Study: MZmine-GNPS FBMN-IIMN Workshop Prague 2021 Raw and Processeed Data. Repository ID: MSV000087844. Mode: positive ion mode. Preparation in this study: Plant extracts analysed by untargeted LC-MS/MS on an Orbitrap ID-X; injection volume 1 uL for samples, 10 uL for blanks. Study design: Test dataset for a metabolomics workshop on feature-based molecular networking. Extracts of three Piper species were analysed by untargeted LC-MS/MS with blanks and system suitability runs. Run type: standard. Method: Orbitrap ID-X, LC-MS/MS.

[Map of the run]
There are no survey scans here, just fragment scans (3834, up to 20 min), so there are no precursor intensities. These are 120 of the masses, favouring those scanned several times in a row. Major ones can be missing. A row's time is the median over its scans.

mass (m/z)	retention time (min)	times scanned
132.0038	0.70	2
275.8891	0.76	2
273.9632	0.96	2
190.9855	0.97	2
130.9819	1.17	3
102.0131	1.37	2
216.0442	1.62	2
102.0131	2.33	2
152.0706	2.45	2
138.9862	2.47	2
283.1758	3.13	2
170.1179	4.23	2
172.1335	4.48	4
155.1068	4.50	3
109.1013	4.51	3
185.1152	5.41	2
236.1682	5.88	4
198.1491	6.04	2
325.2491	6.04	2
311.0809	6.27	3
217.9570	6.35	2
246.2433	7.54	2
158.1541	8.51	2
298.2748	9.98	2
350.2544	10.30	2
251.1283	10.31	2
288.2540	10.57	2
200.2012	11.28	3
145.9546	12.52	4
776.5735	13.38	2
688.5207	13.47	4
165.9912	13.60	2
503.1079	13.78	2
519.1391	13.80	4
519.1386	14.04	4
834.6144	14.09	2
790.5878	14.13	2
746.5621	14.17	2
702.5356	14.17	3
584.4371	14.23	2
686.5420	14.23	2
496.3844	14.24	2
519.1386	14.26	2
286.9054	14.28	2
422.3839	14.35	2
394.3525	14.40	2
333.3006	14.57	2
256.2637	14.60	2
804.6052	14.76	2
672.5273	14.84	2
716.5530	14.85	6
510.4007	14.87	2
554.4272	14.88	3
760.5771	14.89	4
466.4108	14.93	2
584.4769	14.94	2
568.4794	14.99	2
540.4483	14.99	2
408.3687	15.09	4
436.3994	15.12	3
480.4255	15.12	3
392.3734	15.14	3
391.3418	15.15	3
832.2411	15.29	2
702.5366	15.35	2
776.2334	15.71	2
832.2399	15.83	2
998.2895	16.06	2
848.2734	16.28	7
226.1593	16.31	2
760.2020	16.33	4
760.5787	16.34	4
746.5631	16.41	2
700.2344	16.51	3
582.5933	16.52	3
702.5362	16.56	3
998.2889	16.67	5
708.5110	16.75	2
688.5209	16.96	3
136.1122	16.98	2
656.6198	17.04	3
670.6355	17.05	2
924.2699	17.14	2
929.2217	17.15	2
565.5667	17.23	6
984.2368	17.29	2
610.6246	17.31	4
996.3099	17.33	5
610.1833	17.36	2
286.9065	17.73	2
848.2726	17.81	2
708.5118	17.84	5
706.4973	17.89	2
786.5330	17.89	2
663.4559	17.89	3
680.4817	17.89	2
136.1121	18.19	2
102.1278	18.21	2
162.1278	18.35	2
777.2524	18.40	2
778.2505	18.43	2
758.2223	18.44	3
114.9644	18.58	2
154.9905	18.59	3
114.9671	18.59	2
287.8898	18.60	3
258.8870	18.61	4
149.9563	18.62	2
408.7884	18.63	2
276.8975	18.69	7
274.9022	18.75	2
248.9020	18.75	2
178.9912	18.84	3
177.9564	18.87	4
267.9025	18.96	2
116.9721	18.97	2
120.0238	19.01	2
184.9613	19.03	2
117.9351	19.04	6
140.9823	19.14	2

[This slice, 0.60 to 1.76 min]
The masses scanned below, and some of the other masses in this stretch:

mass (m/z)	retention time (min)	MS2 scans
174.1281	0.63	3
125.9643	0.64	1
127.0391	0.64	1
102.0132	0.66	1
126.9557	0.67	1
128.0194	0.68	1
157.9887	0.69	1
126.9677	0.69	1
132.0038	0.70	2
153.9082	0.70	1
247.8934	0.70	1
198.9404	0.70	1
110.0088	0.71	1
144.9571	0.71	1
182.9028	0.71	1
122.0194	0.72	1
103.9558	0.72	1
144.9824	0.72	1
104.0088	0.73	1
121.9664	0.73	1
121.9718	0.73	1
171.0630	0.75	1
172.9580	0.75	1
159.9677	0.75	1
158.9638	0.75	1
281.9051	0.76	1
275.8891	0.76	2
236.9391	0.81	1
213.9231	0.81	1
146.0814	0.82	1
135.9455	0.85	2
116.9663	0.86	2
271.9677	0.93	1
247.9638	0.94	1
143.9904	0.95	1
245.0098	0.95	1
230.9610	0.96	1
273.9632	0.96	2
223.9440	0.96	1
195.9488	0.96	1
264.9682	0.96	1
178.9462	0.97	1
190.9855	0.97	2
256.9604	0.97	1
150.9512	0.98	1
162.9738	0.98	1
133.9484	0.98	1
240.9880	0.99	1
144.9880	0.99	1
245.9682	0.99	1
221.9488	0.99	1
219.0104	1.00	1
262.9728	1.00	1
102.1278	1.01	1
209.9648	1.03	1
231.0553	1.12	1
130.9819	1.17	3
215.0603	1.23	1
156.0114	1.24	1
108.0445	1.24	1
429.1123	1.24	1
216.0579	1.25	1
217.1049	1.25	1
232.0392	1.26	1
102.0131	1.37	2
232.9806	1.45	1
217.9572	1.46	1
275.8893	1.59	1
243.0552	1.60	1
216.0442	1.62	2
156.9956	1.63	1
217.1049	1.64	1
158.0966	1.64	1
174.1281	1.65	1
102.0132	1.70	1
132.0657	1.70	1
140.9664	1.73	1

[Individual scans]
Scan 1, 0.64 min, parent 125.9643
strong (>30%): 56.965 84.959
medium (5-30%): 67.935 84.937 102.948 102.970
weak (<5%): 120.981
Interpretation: Reads as inorganic or metal-containing ion.

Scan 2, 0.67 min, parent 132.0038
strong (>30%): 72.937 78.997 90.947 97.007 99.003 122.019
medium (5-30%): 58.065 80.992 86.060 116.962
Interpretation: Unassigned.

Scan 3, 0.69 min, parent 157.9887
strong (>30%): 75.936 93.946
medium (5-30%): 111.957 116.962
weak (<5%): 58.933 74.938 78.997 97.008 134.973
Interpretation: Reads as inorganic or metal-containing ion.

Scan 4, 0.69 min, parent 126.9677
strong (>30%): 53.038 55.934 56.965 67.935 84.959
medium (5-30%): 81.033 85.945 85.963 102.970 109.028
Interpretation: No annotation.

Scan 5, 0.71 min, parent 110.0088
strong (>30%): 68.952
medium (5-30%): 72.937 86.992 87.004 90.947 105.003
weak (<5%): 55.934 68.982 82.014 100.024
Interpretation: Likely magnesium adduct ion: MgC3H4NO2+. A better scan would help confirm this.

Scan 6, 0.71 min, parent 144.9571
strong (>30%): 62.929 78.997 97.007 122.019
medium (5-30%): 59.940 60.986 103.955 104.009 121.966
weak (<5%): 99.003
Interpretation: Reads as inorganic or metal-containing ion. A better scan would help confirm this.

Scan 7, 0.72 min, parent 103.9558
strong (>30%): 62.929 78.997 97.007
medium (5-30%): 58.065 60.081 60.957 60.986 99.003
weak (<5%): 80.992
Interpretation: No annotation.

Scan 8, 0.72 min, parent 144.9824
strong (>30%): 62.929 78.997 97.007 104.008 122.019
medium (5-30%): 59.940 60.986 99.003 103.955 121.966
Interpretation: Reads as inorganic or metal-containing ion.

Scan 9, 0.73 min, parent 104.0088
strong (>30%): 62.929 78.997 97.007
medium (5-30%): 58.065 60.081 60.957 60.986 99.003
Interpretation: No confident match or formula.

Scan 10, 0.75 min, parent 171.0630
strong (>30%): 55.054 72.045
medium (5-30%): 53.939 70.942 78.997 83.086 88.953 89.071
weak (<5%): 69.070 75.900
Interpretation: Best ion formula, uncertain: C6H12NaO4+. This spectrum alone may not be enough to confirm it. Much of the strong signal is not assigned to this ion.

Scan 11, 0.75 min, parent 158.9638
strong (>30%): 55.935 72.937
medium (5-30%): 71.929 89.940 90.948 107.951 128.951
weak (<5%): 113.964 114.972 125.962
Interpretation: Reads as salt cluster ion.

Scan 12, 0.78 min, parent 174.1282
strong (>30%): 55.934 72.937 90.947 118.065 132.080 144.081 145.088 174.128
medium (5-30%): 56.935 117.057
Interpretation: C12H16N+; most likely C12H15N as [M+H]+. No structure assigned.
Peak formulas, by exact mass:
- m/z 174.128 C12H16N+ (precursor)
- m/z 145.088 C10H11N+•
- m/z 144.081 C10H10N+ (C2H6 lost)
- m/z 132.080 C9H10N+ (C3H6 lost)
- m/z 118.065 C8H8N+ (C4H8 lost)
- m/z 117.057 C8H7N+•
Chance of each structure for C12H15N [M+H]+:
- 2,2,4-Trimethyl-1,2-dihydroquinoline, CC1=CC(C)(C)Nc2ccccc21 (45%)
- 2,2,3-trimethyl-1H-quinoline, CC1=Cc2ccccc2NC1(C)C (6%)
- other (49%)

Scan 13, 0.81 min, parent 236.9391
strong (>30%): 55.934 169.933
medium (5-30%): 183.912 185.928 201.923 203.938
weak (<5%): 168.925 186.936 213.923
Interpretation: Reads as inorganic or metal-containing ion.

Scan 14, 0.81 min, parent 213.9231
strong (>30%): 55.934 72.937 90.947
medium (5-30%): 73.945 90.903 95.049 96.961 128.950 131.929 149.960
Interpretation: Reads as inorganic or metal-containing ion.

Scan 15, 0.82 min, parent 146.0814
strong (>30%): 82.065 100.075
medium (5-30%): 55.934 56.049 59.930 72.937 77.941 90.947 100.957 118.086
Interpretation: [M+H]+ of C6H11NO3; best candidate, uncertain: CN1CC(O)CC1C(=O)O. Likely class: Carboxylic acids and derivatives.
Peak formulas, by exact mass:
- m/z 118.086 C5H12NO2+ (CO lost)
- m/z 100.075 C5H10NO+ (CH2O2 lost)
- m/z 82.065 C5H8N+ (CH2O2 + H2O lost)
- m/z 56.049 C3H6N+ (C3H6O3 lost)
Chance of each structure for C6H11NO3 [M+H]+:
- CN1CC(O)CC1C(=O)O (59%)
- O=C(O)C1CCC(O)CN1 (7%)
- (4-hydroxy-1-methylpyrrolidin-2-yl) formate, CN1CC(O)CC1OC=O (4%)
- other (30%)

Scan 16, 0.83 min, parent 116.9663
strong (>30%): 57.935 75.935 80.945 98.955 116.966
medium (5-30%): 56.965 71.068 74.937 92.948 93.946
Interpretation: Reads as inorganic or metal-containing ion.

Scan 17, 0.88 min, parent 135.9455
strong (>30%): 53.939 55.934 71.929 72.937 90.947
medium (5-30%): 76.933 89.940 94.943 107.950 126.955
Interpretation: Reads as inorganic or metal-containing ion.

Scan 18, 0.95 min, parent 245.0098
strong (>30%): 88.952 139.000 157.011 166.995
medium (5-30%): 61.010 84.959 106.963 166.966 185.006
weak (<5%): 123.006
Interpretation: Tentative formulas, best first: C13H9OS2+ 0.14.

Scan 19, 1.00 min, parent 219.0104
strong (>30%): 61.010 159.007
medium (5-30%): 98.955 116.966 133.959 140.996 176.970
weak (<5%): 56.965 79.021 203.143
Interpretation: Tentative formulas, best first: C6H8ClN4OS+ 0.15.

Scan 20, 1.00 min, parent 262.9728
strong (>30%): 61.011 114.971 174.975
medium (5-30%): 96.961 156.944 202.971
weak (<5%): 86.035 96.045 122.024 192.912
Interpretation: Reads as inorganic or metal-containing ion.

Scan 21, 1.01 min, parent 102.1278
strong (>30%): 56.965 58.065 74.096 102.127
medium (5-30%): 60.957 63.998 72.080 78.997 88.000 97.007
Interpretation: Composition C6H16N+; not identified further. Likely class: Organonitrogen compounds.
Peak formulas, by exact mass:
- m/z 102.127 C6H16N+ (precursor)
- m/z 74.096 C4H12N+ (C2H4 lost)
- m/z 72.080 C4H10N+ (C2H6 lost)
- m/z 58.065 C3H8N+ (C3H8 lost)

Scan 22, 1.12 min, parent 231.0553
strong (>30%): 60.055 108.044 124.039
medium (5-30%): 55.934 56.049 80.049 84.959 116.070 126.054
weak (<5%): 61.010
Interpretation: C7H11N4O3S+; most likely C7H10N4O3S as [M+H]+. No structure assigned.
Peak formulas, by exact mass:
- m/z 126.054 C6H8NO2+ (CH3N3OS lost)
- m/z 124.039 C6H6NO2+ (CH5N3OS lost)
- m/z 116.070 C5H10NO2+ (C2HN3OS lost)
- m/z 108.044 C6H6NO+ (CH5N3O2S lost)
- m/z 80.049 C5H6N+ (C2H5N3O3S lost)
- m/z 61.010 C2H5S+ (C5H6N4O3 lost)
- m/z 56.049 C3H6N+ (C4H5N3O3S lost)
Chance of each structure for C7H10N4O3S [M+H]+:
- N=C(N)NS(=O)(=O)c1ccc(N)cc1O (in silico) (12%)
- other (88%)

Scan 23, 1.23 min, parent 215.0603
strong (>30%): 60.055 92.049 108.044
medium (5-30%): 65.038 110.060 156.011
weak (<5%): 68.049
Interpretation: [M+H]+, C7H10N4O2S, NC(N)=NS(=O)(=O)c1ccc(N)cc1, sulfaguanidine [level 2]. Class: Benzene and substituted derivatives.
Peak formulas, by exact mass:
- m/z 156.011 C6H6NO2S+ (piece *S(=O)(=O)c1ccc(N)cc1)
- m/z 110.060 C6H8NO+ (CH3N3OS lost)
- m/z 108.044 C6H6NO+ (CH5N3OS lost)
- m/z 92.049 C6H6N+ (piece *c1ccc(N)cc1)
- m/z 68.049 C4H6N+ (C3H5N3O2S lost)
- m/z 65.038 C5H5+ (C2H6N4O2S lost)

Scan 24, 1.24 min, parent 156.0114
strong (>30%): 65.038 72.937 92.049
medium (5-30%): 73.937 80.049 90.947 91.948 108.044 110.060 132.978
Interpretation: Likely Sulfanilic acid, Nc1ccc(S(=O)(=O)O)cc1 or a close isomer (C6H7NO3S, [M+H-H2O]+). Likely class: Benzene and substituted derivatives.
Peak formulas, by exact mass:
- m/z 108.044 C6H6NO+ (OS lost)
- m/z 92.049 C6H6N+ (O2S lost)
- m/z 80.049 C5H6N+ (CO2S lost)
- m/z 65.038 C5H5+ (CHNO2S lost)
Chance of each structure for C6H7NO3S [M+H-H2O]+:
- Sulfanilic acid, Nc1ccc(S(=O)(=O)O)cc1 (42%)
- Aniline-2-sulfonic acid, Nc1ccccc1S(=O)(=O)O (6%)
- other (52%)

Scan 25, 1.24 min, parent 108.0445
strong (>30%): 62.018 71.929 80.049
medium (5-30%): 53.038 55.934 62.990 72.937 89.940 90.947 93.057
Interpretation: Composition C6H6NO+; not identified further. Possibly formed in the source. Much of the strong signal is not assigned to this ion.

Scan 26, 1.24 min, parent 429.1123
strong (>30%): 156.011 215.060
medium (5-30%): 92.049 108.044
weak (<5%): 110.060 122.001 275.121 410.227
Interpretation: Appears at about the same time as scan 23, and the two masses fit one molecule, C7H10N4O2S, as [M+H]+ there and [2M+H]+ here. That would make the ion C14H21N8O4S2+.
Peak formulas, by exact mass:
- m/z 215.060 C7H11N4O2S+
- m/z 156.011 C6H6NO2S+
- m/z 110.060 C6H8NO+
- m/z 108.044 C6H6NO+
- m/z 92.049 C6H6N+

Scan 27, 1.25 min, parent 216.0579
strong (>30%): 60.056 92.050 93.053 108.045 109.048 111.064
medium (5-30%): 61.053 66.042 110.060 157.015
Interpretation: Not annotated.

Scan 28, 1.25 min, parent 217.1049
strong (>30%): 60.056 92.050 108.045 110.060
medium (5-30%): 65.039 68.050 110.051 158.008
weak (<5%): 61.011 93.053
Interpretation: Unknown.

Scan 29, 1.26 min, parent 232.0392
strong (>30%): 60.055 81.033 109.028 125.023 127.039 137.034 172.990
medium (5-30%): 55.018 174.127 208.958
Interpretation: C7H10N3O4S+; most likely C7H9N3O4S as [M+H]+. No structure assigned.
Peak formulas, by exact mass:
- m/z 172.990 C6H5O4S+ (CH5N3 lost)
- m/z 137.034 C6H5N2O2+ (CH5NO2S lost)
- m/z 127.039 C6H7O3+ (CH3N3OS lost)
- m/z 125.023 C6H5O3+ (CH5N3OS lost)
- m/z 109.028 C6H5O2+ (CH5N3O2S lost)
- m/z 81.033 C5H5O+ (C2H5N3O3S lost)
- m/z 55.018 C3H3O+ (C4H7N3O3S lost)
Chance of each structure for C7H9N3O4S [M+H]+:
- N=C(N)NS(=O)(=O)c1ccc(O)c(O)c1 (in silico) (10%)
- other (90%)

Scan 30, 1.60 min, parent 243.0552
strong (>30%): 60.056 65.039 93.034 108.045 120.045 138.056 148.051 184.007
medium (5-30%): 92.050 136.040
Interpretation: C8H11N4O3S+; most likely C8H10N4O3S as [M+H]+. No structure assigned. Likely class: Benzene and substituted derivatives.
Peak formulas, by exact mass:
- m/z 148.051 C7H6N3O+ (CH5NO2S lost)
- m/z 138.056 C7H8NO2+ (CH3N3OS lost)
- m/z 136.040 C7H6NO2+ (CH5N3OS lost)
- m/z 120.045 C7H6NO+ (CH5N3O2S lost)
- m/z 108.045 C6H6NO+ (C2H5N3O2S lost)
- m/z 93.034 C6H5O+ (C2H6N4O2S lost)
- m/z 92.050 C6H6N+ (C2H5N3O3S lost)
- m/z 65.039 C5H5+ (C3H6N4O3S lost)

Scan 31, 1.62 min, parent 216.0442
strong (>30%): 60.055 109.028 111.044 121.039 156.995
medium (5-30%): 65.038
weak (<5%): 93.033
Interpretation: C7H10N3O3S+; most likely C7H9N3O3S as [M+H]+. No structure assigned.
Peak formulas, by exact mass:
- m/z 156.995 C6H5O3S+ (CH5N3 lost)
- m/z 121.039 C6H5N2O+ (CH5NO2S lost)
- m/z 111.044 C6H7O2+ (CH3N3OS lost)
- m/z 109.028 C6H5O2+ (CH5N3OS lost)
- m/z 93.033 C6H5O+ (CH5N3O2S lost)
- m/z 65.038 C5H5+ (C2H5N3O3S lost)
Chance of each structure for C7H9N3O3S [M+H]+:
- Sulfacarbamide, NC(=O)NS(=O)(=O)c1ccc(N)cc1 (21%)
- other (79%)

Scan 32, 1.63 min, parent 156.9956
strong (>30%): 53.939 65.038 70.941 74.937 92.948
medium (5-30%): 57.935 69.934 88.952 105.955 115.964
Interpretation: Reads as inorganic or metal-containing ion.

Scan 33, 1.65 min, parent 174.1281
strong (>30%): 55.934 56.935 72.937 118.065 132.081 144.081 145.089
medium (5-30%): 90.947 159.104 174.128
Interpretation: C12H16N+; most likely C12H15N as [M+H]+. No structure assigned.
Peak formulas, by exact mass:
- m/z 174.128 C12H16N+ (precursor)
- m/z 159.104 C11H13N+•
- m/z 145.089 C10H11N+•
- m/z 144.081 C10H10N+ (C2H6 lost)
- m/z 132.081 C9H10N+ (C3H6 lost)
- m/z 118.065 C8H8N+ (C4H8 lost)
Chance of each structure for C12H15N [M+H]+:
- 2,2,4-Trimethyl-1,2-dihydroquinoline, CC1=CC(C)(C)Nc2ccccc21 (45%)
- 2,2,3-trimethyl-1H-quinoline, CC1=Cc2ccccc2NC1(C)C (6%)
- other (49%)

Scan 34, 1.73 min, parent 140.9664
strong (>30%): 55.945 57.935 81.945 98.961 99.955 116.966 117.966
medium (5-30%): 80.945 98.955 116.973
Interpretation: Reads as inorganic or metal-containing ion.

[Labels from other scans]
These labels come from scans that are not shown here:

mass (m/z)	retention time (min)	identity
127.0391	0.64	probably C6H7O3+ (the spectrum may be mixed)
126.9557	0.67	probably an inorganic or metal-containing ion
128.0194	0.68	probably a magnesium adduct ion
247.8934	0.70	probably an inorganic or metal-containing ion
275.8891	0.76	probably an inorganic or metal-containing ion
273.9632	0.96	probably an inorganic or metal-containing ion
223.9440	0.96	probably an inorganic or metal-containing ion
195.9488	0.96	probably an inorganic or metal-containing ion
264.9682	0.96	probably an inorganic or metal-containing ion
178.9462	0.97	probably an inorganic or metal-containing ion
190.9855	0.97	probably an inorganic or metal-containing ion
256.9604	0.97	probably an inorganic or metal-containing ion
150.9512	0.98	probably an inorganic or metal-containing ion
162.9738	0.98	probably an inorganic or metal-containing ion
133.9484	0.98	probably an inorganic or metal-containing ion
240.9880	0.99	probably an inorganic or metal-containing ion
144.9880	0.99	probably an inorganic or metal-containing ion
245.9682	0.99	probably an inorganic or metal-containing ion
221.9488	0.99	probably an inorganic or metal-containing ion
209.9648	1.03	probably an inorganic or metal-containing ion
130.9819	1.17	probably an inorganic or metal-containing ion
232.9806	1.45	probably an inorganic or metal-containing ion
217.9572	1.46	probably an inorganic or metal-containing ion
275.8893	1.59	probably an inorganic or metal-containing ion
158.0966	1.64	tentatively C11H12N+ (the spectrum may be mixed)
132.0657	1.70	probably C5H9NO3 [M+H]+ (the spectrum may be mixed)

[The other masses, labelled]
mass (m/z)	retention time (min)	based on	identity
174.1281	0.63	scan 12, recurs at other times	probably C12H15N [M+H]+ (perhaps background, or a peak's tail)
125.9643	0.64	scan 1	probably an inorganic or metal-containing ion
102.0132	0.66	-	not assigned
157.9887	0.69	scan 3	probably an inorganic or metal-containing ion
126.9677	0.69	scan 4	not assigned
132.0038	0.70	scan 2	not assigned
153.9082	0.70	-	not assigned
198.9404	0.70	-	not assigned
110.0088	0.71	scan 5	probably a magnesium adduct ion
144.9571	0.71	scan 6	probably an inorganic or metal-containing ion
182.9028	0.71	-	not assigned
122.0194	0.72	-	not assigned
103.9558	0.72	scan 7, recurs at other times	not assigned (perhaps background, or a peak's tail)
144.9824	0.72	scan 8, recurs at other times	probably an inorganic or metal-containing ion (perhaps background, or a peak's tail)
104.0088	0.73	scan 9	not assigned
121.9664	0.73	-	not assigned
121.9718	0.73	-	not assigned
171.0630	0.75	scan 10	tentatively C6H12NaO4+ (the spectrum may be mixed)
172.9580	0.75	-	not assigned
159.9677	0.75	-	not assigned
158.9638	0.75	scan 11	probably a salt cluster ion
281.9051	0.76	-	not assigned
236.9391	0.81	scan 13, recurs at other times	probably an inorganic or metal-containing ion (perhaps background, or a peak's tail)
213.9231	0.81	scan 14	probably an inorganic or metal-containing ion
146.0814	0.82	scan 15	tentatively CN1CC(O)CC1C(=O)O, C6H11NO3 [M+H]+
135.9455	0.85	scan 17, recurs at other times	probably an inorganic or metal-containing ion (perhaps background, or a peak's tail)
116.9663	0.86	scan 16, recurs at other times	probably an inorganic or metal-containing ion (perhaps background, or a peak's tail)
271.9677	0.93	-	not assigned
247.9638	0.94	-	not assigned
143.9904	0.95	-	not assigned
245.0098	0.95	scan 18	not assigned
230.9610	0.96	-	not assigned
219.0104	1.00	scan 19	not assigned
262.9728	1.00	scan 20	probably an inorganic or metal-containing ion
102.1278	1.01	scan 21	C6H16N+
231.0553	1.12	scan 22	probably C7H10N4O3S [M+H]+
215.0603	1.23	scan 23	putatively sulfaguanidine, C7H10N4O2S [M+H]+
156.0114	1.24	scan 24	likely Sulfanilic acid or an isomer, C6H7NO3S [M+H-H2O]+, usually a lab contaminant
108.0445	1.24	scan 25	probably C6H6NO+ (the spectrum may be mixed)
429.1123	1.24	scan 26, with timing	probably [2M+H]+ of the molecule that gives 215.0603 (putatively sulfaguanidine)
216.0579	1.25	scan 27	not assigned
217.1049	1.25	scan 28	not assigned
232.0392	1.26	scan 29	probably C7H9N3O4S [M+H]+
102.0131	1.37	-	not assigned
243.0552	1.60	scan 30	probably C8H10N4O3S [M+H]+
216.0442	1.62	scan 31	probably C7H9N3O3S [M+H]+
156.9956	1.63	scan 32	probably an inorganic or metal-containing ion
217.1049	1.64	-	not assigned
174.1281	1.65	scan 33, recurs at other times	probably C12H15N [M+H]+ (perhaps background, or a peak's tail)
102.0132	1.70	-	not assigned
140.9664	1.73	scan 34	probably an inorganic or metal-containing ion

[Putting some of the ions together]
- At 1.23 min, 2 masses probably come from one molecule, putatively sulfaguanidine (C7H10N4O2S): 215.0603 [M+H]+ and 429.1123 [2M+H]+.